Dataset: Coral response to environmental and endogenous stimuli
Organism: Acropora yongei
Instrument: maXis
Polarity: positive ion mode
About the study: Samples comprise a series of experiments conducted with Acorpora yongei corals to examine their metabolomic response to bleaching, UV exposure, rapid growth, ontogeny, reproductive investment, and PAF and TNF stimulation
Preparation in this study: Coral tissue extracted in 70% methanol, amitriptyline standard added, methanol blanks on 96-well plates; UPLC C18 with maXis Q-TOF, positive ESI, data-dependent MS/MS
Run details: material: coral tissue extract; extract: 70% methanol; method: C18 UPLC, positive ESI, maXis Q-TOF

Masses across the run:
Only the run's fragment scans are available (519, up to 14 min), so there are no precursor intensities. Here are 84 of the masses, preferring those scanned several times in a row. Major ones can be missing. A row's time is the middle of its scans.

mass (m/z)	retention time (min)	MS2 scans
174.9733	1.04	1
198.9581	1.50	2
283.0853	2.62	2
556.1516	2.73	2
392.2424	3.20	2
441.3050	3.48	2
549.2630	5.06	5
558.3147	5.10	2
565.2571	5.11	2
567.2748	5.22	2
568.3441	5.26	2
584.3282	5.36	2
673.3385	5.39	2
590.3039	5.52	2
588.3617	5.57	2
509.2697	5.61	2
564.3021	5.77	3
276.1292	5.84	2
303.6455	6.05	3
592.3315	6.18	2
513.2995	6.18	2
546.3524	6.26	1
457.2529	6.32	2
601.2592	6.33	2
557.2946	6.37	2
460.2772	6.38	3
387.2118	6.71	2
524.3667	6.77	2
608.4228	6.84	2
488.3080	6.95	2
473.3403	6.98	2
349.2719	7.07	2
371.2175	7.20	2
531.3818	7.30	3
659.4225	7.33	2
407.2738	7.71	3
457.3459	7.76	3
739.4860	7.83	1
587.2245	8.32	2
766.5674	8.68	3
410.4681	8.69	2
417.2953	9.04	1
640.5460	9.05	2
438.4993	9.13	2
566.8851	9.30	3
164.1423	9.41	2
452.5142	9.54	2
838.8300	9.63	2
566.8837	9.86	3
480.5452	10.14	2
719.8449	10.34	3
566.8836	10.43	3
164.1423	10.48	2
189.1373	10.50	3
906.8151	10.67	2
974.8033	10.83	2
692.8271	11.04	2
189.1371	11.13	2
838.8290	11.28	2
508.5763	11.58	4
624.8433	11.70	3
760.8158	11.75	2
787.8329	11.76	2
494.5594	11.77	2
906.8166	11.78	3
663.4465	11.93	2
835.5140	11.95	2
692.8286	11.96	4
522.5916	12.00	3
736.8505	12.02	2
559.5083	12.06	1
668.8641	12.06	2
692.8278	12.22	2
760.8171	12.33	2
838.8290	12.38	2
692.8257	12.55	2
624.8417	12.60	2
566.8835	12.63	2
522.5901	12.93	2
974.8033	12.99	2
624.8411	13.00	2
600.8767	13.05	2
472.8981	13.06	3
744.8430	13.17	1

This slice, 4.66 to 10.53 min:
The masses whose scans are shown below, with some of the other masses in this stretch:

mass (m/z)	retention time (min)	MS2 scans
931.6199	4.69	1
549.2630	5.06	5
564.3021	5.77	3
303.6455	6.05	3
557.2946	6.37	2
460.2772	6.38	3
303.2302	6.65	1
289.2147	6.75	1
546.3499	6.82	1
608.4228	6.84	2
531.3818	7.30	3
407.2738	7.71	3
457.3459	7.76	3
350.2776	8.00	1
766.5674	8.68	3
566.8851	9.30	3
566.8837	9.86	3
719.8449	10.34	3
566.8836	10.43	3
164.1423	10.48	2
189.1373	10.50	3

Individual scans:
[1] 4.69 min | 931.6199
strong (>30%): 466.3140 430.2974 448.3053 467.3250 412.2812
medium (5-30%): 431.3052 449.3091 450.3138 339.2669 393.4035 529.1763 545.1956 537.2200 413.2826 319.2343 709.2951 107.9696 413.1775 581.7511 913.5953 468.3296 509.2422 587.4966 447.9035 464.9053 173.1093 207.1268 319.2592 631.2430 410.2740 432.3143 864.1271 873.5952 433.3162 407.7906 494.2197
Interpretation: Ion formula probably C52H87N2O12+. (p = 0.86).
Fragment ions: 450.3138 C33H40N+; 448.3053 C26H42NO5+; 430.2974 C26H40NO4+; 410.2740 C19H40NO8+; 319.2592 C16H35N2O4+; 173.1093 C11H13N2+

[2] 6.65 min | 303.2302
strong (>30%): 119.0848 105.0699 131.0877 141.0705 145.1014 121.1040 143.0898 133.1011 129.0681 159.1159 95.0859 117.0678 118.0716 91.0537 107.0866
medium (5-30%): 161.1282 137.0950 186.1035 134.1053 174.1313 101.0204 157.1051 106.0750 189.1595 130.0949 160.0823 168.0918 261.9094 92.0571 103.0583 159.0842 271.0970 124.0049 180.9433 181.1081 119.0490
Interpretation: The ion is C20H31O2+. Much of the strong signal is not assigned to this ion.

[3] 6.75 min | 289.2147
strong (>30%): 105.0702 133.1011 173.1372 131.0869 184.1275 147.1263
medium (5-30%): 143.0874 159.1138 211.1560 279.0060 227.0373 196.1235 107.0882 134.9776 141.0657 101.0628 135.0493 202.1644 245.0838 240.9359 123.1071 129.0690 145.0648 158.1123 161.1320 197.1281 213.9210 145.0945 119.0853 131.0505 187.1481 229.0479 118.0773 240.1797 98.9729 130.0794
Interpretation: Ion formula probably C19H29O2+. This scan alone may not settle the call. Much of the strong signal is not assigned to this ion.

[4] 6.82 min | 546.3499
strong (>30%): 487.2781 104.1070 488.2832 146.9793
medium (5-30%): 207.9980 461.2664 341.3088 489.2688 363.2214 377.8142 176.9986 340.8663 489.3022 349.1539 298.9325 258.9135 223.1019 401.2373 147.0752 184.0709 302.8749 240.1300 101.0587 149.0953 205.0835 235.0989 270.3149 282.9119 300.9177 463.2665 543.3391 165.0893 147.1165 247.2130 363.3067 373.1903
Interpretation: Tentatively the lipid LPC 18:0 (C26H54NO7P, [M+Na]+). (p = 0.60).
Fragment ions: 487.2781 C23H45NaO7P+ (loss of C3H9N); 461.2664 C21H43NaO7P+ (loss of C5H11N); 270.3149 C18H40N+; 147.1165 C11H15+; 104.1070 C5H14NO+; 101.0587 C5H9O2+

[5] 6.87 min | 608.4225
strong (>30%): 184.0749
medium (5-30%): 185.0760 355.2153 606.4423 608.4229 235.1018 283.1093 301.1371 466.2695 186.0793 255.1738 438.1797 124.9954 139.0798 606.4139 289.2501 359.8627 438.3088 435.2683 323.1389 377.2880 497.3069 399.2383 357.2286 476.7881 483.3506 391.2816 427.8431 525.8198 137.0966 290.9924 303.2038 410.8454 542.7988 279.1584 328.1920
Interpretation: Tentatively the lipid PC 23:0 (C31H62NO8P, [M+H]+). (p = 0.58).
Fragment ions: 608.4229 C31H63NO8P+ precursor; 323.1389 C17H24O4P+; 289.2501 C20H33O+; 279.1584 C16H23O4+; 137.0966 C9H13O+

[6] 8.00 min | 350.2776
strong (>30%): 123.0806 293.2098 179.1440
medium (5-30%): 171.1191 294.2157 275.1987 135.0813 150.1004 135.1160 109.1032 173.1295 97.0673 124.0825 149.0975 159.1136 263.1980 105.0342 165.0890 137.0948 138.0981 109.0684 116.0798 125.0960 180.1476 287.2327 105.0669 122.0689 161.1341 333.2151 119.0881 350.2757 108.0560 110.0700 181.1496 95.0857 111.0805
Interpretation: Ion formula probably C22H37O3+. What was isolated is the M+1 isotope of that ion. (p = 0.65)

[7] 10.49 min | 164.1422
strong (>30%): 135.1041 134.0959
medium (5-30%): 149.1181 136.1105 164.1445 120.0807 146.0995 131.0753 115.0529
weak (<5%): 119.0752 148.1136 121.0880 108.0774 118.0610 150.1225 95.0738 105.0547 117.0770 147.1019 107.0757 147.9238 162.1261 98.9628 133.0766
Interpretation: C11H18N+; most likely C11H17N as [M+H]+. No structure assigned. (p = 0.89).
Fragment ions: 164.1445 C11H18N+ precursor; 148.1136 C10H14N+ (loss of CH4); 136.1105 C9H14N+ (loss of C2H4); 134.0959 C9H12N+ (loss of C2H6); 120.0807 C8H10N+ (loss of C3H8)

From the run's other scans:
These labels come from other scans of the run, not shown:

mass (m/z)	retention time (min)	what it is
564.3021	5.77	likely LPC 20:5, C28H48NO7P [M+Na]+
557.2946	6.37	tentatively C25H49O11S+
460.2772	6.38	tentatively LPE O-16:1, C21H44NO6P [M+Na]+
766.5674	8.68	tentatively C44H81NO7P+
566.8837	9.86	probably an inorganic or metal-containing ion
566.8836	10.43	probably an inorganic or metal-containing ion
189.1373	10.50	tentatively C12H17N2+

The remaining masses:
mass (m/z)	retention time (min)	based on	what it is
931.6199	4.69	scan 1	tentatively C52H87N2O12+
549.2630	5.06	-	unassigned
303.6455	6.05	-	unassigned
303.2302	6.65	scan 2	probably C20H31O2+ (the spectrum may be mixed)
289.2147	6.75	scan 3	tentatively C19H29O2+ (the spectrum may be mixed)
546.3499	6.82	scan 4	tentatively LPC 18:0, C26H54NO7P [M+Na]+
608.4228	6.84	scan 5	tentatively PC 23:0, C31H62NO8P [M+H]+
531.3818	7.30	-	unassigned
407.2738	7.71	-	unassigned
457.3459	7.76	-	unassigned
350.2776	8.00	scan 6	perhaps an isotope peak of C22H37O3+
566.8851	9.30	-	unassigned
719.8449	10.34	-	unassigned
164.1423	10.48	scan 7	probably C11H17N [M+H]+